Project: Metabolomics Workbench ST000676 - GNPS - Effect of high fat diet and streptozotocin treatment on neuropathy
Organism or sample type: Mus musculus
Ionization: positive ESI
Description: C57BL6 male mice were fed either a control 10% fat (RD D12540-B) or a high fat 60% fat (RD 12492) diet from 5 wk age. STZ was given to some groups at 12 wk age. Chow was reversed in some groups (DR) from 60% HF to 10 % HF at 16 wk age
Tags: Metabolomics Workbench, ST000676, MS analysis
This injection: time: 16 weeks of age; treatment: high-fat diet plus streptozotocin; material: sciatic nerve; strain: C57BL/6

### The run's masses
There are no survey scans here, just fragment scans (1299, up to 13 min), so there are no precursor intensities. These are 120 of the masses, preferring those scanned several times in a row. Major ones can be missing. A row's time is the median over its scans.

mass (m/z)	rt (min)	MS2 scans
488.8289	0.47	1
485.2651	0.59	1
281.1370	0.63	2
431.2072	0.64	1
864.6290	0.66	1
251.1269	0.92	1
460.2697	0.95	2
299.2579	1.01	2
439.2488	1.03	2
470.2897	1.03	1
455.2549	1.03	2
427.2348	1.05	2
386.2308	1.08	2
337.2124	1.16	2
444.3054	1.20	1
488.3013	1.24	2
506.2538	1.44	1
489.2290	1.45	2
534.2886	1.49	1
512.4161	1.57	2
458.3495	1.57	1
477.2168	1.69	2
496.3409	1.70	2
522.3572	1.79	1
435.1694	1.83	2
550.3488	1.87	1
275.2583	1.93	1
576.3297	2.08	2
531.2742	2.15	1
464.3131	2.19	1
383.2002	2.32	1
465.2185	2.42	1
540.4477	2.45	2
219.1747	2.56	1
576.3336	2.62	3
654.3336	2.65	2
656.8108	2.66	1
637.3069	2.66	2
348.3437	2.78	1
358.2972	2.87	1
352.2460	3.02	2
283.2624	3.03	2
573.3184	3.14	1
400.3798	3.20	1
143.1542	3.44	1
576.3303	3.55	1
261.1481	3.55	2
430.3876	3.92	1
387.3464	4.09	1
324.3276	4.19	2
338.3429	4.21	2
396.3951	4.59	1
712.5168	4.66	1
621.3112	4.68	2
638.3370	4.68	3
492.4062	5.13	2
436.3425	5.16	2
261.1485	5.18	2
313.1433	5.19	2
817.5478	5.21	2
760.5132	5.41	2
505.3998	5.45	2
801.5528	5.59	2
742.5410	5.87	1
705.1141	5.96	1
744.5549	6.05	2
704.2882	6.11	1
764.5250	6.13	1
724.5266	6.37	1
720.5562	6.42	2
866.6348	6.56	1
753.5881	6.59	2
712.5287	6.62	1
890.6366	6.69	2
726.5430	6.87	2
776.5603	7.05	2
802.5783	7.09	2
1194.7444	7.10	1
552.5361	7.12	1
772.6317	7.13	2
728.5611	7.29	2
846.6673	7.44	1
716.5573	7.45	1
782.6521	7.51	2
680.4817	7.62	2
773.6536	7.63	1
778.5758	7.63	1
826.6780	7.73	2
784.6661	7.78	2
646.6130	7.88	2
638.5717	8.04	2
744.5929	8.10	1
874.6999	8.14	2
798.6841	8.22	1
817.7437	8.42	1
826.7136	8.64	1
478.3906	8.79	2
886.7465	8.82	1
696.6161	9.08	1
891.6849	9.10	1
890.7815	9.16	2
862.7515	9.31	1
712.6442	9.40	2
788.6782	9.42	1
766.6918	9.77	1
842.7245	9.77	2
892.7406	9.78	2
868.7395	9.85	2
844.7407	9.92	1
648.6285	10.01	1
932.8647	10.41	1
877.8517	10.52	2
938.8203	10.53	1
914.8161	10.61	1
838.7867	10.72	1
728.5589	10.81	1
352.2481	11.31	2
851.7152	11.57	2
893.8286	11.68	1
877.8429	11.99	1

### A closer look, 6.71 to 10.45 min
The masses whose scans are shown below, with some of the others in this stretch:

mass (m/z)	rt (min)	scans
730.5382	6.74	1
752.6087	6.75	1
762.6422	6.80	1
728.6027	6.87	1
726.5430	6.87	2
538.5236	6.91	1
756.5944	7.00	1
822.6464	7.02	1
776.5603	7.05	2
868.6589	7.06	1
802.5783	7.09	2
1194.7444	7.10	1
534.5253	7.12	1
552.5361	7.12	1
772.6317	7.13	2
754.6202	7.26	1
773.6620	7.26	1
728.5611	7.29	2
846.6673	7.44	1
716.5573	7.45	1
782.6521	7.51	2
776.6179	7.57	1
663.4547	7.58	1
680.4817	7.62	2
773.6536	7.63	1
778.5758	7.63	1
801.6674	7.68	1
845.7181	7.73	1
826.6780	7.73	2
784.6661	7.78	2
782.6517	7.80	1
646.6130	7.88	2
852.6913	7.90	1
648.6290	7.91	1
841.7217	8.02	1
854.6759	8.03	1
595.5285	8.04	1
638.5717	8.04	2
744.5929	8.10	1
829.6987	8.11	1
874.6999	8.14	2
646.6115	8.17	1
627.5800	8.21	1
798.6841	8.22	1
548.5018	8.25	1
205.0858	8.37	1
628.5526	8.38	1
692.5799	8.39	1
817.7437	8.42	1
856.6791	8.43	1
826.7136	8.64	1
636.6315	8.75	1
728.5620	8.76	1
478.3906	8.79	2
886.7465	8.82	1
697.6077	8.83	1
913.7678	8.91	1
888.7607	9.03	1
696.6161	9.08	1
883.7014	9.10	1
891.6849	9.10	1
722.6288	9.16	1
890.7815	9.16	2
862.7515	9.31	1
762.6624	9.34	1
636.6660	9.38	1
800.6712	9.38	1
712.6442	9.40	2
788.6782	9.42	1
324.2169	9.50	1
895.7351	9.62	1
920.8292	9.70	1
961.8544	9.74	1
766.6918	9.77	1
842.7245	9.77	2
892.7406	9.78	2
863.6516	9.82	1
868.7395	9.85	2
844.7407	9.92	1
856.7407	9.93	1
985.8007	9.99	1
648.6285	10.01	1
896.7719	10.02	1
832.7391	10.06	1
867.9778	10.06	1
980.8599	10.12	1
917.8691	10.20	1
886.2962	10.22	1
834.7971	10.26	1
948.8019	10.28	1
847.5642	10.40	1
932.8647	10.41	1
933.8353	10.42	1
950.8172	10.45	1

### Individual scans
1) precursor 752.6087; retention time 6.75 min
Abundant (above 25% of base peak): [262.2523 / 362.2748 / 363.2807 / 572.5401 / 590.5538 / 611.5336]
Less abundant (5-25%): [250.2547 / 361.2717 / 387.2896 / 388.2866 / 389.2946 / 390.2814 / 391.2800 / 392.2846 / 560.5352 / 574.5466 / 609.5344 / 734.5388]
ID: Tentative composition C44H82NO8+. A better scan would help confirm this.

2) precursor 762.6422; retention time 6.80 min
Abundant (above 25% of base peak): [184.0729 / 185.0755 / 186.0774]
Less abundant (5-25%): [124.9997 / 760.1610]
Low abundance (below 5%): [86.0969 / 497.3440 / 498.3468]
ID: Tentative composition C42H87N3O6P+. What was isolated is the M+2 isotope of that ion.

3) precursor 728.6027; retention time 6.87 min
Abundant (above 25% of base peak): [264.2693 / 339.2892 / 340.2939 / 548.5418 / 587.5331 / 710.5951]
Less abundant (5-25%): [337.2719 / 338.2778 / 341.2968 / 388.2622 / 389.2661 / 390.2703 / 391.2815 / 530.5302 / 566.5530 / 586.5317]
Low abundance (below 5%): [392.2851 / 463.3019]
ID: Likely the lipid HexCer 36:1;O2 (C42H81NO8, [M+H]+). (p = 0.86).
Peaks: 710.5951 C42H80NO7+ loss of H2O; 566.5530 C36H72NO3+; 548.5418 C36H70NO2+; 530.5302 C36H68NO+; 389.2661 C24H37O4+; 339.2892 C21H39O3+; 337.2719 C21H37O3+; 264.2693 C18H34N+

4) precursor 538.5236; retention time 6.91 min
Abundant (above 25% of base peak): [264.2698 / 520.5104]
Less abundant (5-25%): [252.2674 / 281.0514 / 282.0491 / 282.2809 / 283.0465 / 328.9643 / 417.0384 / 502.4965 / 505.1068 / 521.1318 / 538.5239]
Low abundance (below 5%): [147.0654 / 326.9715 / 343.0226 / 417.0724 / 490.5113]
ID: Likely formula C34H67NO3 ([M+H]+, ion C34H68NO3+). A better scan would help confirm this. (p = 0.74).
Peaks: 538.5239 precursor; 520.5104 C34H66NO2+ loss of H2O; 502.4965 C34H64NO+ loss of 2 H2O; 264.2698 C18H34N+; 252.2674 C17H34N+

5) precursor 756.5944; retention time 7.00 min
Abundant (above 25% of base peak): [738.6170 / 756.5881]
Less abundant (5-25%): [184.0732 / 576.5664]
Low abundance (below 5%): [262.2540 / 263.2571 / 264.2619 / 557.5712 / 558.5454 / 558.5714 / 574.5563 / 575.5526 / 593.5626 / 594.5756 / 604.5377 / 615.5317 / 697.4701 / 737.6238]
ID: Tentative composition C43H83NO7P+.

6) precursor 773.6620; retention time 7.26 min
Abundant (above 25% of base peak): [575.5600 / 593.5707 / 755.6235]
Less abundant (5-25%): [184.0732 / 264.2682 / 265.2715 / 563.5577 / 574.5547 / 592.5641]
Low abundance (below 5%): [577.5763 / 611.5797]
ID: Tentative composition C44H89N2O8+. This ion alone may not settle the call. (p = 0.63).
Peaks: 592.5641 C38H74NO3+; 563.5577 C41H71+; 264.2682 C18H34N+

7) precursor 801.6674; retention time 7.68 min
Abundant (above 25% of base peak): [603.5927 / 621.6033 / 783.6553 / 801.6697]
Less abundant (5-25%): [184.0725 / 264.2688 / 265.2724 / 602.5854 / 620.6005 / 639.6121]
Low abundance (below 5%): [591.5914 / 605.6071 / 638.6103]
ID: Precursor loses H2O to 783.6553, C6H10O5 to 639.6121, C6H12O6 to 621.6033.

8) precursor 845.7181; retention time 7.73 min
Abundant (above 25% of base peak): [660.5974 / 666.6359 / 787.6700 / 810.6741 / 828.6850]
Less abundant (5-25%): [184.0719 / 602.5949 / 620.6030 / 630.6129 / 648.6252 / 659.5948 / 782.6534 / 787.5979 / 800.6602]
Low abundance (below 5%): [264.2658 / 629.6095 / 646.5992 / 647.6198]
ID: Composition C48H97N2O9+; not identified further.

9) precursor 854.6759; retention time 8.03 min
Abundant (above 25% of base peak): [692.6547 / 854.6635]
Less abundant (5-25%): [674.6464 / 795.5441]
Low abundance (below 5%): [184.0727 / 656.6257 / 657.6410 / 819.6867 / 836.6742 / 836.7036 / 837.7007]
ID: Tentative composition C47H93NNaO10+. This ion alone may not settle the call. (p = 0.66).
Peaks: 854.6635 precursor; 674.6464 C44H84NO3+

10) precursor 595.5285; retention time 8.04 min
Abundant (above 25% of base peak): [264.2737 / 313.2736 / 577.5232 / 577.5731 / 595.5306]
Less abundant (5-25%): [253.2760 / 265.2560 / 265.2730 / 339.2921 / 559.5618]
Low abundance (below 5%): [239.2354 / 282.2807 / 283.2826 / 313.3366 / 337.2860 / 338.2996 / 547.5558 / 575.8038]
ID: Tentative composition C37H71O5+. This ion alone may not settle the call.

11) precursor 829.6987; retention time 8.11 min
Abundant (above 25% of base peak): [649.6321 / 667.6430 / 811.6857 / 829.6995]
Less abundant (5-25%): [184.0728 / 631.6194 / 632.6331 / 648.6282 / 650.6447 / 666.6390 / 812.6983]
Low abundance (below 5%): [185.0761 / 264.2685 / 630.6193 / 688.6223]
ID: Likely the lipid HexCer 42:1;O3 (C48H93NO9, [M+H]+). What was isolated is the M+1 isotope of that ion. (p = 0.90)

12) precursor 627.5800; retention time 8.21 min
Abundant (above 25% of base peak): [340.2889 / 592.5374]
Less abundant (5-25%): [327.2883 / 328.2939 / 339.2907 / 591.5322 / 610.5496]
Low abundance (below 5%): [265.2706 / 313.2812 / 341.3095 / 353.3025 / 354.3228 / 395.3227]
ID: Ranked ion formulas (unconfirmed): C36H75N4O4+ 0.15. Precursor loses NH3 to 610.5496.

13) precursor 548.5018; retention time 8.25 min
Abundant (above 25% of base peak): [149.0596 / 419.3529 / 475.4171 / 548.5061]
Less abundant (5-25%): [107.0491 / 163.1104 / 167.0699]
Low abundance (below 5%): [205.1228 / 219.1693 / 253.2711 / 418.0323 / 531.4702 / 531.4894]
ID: [M+NH4]+ of C35H62O3; probably Irganox 1076, CCCCCCCCCCCCCCCCCCOC(=O)CCc1cc(C(C)(C)C)c(O)c(C(C)(C)C)c1 or a near isomer. (p = 0.77).
Peaks: 548.5061 precursor; 475.4171 C31H55O3+ loss of C4H11N; 419.3529 C27H47O3+; 205.1228 C13H17O2+; 167.0699 C9H11O3+; 149.0596 C9H9O2+; 107.0491 C7H7O+

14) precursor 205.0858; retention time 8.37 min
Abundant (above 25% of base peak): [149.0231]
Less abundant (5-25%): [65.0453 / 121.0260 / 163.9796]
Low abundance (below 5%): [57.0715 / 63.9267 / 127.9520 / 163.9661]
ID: [M+H-H2O]+ of C12H14O4; probably Monobutyl phthalate, CCCCOC(=O)c1ccccc1C(=O)O or a near isomer. (p = 0.81).
Candidates for C12H14O4 [M+H-H2O]+, with the chance of each: Monobutyl phthalate, CCCCOC(=O)c1ccccc1C(=O)O (38%); other (62%)
Peaks: 149.0231 C8H5O3+ loss of C4H8

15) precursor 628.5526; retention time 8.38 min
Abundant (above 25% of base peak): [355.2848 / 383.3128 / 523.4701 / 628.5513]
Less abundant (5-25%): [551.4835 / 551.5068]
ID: Likely formula C37H70O6 ([M+NH4]+, ion C37H74NO6+). A better scan would help confirm this. (p = 0.92).
Peaks: 628.5513 precursor; 523.4701 C33H63O4+; 355.2848 C21H39O4+

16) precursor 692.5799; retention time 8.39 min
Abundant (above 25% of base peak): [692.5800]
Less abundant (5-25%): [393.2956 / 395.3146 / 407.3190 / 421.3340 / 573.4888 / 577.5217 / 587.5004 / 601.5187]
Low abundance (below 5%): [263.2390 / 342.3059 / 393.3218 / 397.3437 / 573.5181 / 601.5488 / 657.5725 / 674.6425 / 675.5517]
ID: Tentative composition C42H78NO6+. A better scan would help confirm this. (p = 0.73).
Peaks: 692.5800 precursor; 675.5517 C42H75O6+ loss of NH3; 601.5187 C39H69O4+ loss of C3H9NO2; 587.5004 C38H67O4+; 573.4888 C37H65O4+; 395.3146 C24H43O4+; 393.3218 C21H45O6+

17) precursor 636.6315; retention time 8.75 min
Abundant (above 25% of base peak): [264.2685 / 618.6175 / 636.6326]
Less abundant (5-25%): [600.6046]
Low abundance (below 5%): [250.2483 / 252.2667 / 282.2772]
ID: A weak lead: Cer 41:1;O2, C41H81NO3, [M+H]+. (p = 0.55).
Peaks: 636.6326 precursor; 618.6175 C41H80NO2+ loss of H2O; 600.6046 C41H78NO+ loss of 2 H2O; 264.2685 C18H34N+

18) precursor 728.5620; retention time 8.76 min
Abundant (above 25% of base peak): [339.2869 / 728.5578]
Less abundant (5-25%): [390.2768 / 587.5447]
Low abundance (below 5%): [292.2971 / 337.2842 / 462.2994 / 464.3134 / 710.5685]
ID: Composition C41H79NO7P+; not identified further.

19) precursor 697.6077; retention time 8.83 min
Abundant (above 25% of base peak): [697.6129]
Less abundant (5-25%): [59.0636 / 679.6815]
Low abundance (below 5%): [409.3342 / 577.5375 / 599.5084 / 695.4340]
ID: Likely inorganic or metal-containing ion. (p = 0.80)

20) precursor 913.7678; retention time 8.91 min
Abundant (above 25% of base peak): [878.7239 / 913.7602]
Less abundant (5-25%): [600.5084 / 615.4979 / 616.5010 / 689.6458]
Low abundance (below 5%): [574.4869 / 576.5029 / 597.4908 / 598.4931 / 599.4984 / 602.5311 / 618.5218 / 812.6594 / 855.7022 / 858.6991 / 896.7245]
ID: Tentative composition C57H102NO7+. What was isolated is the M+1 isotope of that ion. (p = 0.80)

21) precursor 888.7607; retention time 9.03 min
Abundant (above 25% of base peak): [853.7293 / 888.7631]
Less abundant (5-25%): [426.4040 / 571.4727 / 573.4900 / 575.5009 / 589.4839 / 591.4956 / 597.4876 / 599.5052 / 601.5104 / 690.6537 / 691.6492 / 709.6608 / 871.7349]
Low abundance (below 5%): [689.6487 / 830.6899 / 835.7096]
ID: Likely formula C55H98O7 ([M+NH4]+, ion C55H102NO7+). (p = 0.89).
Peaks: 888.7631 precursor; 871.7349 C55H99O7+ loss of NH3; 853.7293 C55H97O6+ loss of H2O + NH3; 830.6899 C51H92NO7+ loss of C4H10; 709.6608 C52H85+; 599.5052 C39H67O4+; 591.4956 C37H67O5+; 589.4839 C37H65O5+; 575.5009 C37H67O4+; 573.4900 C37H65O4+; 571.4727 C37H63O4+

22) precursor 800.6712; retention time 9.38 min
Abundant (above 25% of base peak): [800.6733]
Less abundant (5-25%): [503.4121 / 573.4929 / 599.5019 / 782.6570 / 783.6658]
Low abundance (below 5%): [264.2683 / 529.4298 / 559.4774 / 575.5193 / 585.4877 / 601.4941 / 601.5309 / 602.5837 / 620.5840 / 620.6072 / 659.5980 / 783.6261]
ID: Tentative composition C50H90NO6+. (p = 0.60).
Peaks: 800.6733 precursor; 659.5980 C43H79O4+; 602.5837 C40H76NO2+; 599.5019 C39H67O4+; 585.4877 C38H65O4+; 503.4121 C32H55O4+; 264.2683 C18H34N+

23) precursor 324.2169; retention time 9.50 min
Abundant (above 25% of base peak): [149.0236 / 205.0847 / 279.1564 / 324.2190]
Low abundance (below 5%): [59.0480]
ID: Tentative composition C18H30NO4+. A better scan would help confirm this.

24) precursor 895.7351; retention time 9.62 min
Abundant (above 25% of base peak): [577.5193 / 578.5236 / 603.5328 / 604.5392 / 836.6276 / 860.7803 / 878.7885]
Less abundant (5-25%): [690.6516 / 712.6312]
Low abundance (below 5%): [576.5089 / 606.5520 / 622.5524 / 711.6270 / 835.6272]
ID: Tentative composition C55H100NaO7+.

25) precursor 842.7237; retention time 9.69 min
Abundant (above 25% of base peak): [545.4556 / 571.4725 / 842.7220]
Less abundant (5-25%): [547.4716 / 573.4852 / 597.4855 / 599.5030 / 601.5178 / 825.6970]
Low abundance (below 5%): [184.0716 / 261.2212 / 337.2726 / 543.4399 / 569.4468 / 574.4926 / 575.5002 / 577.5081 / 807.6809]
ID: [M+NH4]+ of TG 50:5, C53H92O6 (rule-based lipid annotation). Only the total of carbons and double bonds is known.
Peaks: 842.7220 precursor; 825.6970 C53H93O6+ loss of NH3; 807.6809 C53H91O5+ loss of H2O + NH3; 601.5178 C39H69O4+; 599.5030 C39H67O4+; 597.4855 C39H65O4+; 575.5002 C37H67O4+; 573.4852 C37H65O4+; 571.4725 C37H63O4+; 547.4716 C35H63O4+; 545.4556 C35H61O4+; 543.4399 C35H59O4+; 261.2212 C18H29O+

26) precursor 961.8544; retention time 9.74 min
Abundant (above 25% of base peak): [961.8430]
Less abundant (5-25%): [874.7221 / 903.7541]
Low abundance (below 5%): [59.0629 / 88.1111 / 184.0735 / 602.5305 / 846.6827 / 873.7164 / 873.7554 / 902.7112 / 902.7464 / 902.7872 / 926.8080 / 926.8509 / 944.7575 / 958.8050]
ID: Composition C59H113N2O7+; not identified further. This ion alone may not settle the call.

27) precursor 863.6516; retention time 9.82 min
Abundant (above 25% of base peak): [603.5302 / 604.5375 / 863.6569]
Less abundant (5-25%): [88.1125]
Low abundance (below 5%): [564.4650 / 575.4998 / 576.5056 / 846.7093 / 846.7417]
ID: Comes out with scan 25, and together they fit one molecule, C53H92O6, as [M+NH4]+ there and [M+K]+ here. That would make the ion C53H92KO6+.
Peaks: 863.6569 precursor; 604.5375 C41H73K+•

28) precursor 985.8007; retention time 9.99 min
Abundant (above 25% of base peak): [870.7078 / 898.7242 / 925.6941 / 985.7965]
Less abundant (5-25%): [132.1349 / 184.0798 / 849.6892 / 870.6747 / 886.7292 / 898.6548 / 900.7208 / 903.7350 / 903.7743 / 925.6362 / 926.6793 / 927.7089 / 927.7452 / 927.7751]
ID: Tentative composition C63H105N2O6+. This ion alone may not settle the call. (p = 0.81).
Peaks: 985.7965 precursor; 927.7751 C62H103O5+ loss of CH2N2O; 927.7452 C61H99O6+ loss of C2H6N2; 903.7350 C61H95N2O3+; 900.7208 C62H94NO3+; 898.7242 C59H96NO5+ loss of C4H9NO; 886.7292 C58H96NO5+ loss of C5H9NO; 870.6747 C57H90O6+•

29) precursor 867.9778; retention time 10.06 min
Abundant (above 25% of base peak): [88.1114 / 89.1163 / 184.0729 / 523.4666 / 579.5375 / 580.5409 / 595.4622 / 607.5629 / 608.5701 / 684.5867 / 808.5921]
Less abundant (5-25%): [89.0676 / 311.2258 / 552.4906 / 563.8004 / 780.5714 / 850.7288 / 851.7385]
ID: Small ions: 88.1114 C5H14N+.

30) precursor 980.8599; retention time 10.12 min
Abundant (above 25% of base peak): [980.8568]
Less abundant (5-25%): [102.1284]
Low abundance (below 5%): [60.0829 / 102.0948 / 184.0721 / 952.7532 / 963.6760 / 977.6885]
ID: Tentative composition C63H114NO6+. A better scan would help confirm this. (p = 0.75)

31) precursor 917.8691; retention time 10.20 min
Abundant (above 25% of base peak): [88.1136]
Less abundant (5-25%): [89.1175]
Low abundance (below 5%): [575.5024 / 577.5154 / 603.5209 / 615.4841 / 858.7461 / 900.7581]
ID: Tentative composition C59H114NO5+. What was isolated is the M+1 isotope of that ion.

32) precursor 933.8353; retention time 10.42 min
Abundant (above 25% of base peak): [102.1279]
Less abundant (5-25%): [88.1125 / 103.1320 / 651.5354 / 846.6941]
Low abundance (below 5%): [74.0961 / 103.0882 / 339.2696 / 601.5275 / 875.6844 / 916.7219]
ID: Small ions: 102.1279 C6H16N+, 88.1125 C5H14N+.

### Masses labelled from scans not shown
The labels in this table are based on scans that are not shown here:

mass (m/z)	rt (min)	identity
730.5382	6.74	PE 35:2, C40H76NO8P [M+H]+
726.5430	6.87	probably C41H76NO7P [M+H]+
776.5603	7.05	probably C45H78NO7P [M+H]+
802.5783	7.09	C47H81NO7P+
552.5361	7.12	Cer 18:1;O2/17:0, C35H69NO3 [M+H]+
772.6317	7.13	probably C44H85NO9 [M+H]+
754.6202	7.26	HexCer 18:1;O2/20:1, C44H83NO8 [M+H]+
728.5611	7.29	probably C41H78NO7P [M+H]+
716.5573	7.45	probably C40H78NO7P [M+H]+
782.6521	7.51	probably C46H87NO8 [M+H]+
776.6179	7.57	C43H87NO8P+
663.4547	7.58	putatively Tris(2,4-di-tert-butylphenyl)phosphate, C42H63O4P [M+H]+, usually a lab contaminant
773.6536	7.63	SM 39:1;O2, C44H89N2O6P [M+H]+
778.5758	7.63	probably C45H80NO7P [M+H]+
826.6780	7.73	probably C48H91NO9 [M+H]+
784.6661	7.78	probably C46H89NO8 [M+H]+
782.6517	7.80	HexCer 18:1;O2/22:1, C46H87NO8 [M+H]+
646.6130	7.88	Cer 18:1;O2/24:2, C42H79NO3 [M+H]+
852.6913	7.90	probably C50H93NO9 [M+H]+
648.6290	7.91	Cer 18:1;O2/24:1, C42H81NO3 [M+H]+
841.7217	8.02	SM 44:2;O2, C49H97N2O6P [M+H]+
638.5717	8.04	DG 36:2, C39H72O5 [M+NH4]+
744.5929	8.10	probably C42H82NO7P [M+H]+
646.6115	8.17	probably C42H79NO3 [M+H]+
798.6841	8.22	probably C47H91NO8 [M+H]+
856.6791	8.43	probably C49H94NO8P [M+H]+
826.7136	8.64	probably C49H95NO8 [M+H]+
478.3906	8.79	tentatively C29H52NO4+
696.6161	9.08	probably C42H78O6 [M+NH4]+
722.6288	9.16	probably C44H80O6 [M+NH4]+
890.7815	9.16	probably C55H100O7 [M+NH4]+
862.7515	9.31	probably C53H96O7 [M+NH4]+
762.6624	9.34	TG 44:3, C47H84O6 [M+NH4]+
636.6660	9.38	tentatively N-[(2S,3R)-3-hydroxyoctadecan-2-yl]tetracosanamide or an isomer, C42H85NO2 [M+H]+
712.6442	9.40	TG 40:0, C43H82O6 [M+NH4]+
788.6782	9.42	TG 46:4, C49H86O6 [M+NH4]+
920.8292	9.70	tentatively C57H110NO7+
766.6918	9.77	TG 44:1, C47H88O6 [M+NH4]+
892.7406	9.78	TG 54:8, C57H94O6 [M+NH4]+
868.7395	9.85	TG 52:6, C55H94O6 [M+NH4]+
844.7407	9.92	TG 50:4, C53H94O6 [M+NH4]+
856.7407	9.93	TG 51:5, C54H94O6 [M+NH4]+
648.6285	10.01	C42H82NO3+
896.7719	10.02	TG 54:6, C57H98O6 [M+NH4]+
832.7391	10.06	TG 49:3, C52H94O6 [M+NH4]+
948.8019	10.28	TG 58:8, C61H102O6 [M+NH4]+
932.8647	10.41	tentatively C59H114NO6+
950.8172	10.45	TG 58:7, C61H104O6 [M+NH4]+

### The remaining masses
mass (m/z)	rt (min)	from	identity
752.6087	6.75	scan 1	tentatively C44H82NO8+
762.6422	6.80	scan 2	perhaps an isotope peak of C42H87N3O6P+
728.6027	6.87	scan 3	likely HexCer 36:1;O2, C42H81NO8 [M+H]+
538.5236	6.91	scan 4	probably C34H67NO3 [M+H]+
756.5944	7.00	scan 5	tentatively C43H83NO7P+
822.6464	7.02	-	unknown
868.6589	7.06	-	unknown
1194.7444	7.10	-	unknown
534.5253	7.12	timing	probably [M+H-H2O]+ of the molecule that gives 552.5361 (Cer 18:1;O2/17:0)
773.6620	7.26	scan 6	tentatively C44H89N2O8+
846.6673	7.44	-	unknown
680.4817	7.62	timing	probably [M+NH4]+ of the molecule that gives 663.4547 (putatively Tris(2,4-di-tert-butylphenyl)phosphate), usually a lab contaminant
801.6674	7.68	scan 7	unknown
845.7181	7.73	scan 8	probably C48H97N2O9+
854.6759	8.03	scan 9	tentatively C47H93NNaO10+
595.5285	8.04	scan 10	tentatively C37H71O5+
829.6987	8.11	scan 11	perhaps an isotope peak of C48H94NO9+
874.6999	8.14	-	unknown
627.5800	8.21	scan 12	unknown
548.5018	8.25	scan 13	likely Irganox 1076 or an isomer, C35H62O3 [M+NH4]+, usually a lab contaminant
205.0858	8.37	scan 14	likely Monobutyl phthalate or an isomer, C12H14O4 [M+H-H2O]+, usually a lab contaminant
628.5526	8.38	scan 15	probably C37H70O6 [M+NH4]+
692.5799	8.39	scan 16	tentatively C42H78NO6+
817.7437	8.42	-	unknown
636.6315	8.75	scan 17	tentatively Cer 41:1;O2, C41H81NO3 [M+H]+
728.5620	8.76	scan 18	probably C41H79NO7P+
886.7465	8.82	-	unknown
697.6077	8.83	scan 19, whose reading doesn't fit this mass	unknown
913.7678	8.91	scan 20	perhaps an isotope peak of C57H102NO7+
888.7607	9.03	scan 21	probably C55H98O7 [M+NH4]+
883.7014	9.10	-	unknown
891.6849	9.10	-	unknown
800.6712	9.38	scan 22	tentatively C50H90NO6+
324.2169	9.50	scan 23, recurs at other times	tentatively C18H30NO4+ (perhaps background, or a peak's tail)
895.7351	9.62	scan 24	tentatively C55H100NaO7+
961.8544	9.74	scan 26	probably C59H113N2O7+
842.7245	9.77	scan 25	TG 50:5, C53H92O6 [M+NH4]+
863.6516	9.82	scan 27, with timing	probably [M+K]+ of the molecule that gives 842.7245 (TG 50:5)
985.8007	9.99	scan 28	tentatively C63H105N2O6+
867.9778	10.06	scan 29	unknown
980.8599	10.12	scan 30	tentatively C63H114NO6+
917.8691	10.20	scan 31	perhaps an isotope peak of C59H114NO5+
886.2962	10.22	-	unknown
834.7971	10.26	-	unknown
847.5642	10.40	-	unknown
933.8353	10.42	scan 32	unknown

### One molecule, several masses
- At 7.12 min, 2 masses probably come from one molecule, Cer 18:1;O2/17:0 (C35H69NO3): 552.5361 [M+H]+ and 534.5253 [M+H-H2O]+.
- At 7.58 min, 2 masses probably come from one molecule, putatively Tris(2,4-di-tert-butylphenyl)phosphate (C42H63O4P), usually a lab contaminant: 663.4547 [M+H]+ and 680.4817 [M+NH4]+.
- At 9.77 min, 2 masses probably come from one molecule, TG 50:5 (C53H92O6): 842.7245 [M+NH4]+ and 863.6516 [M+K]+.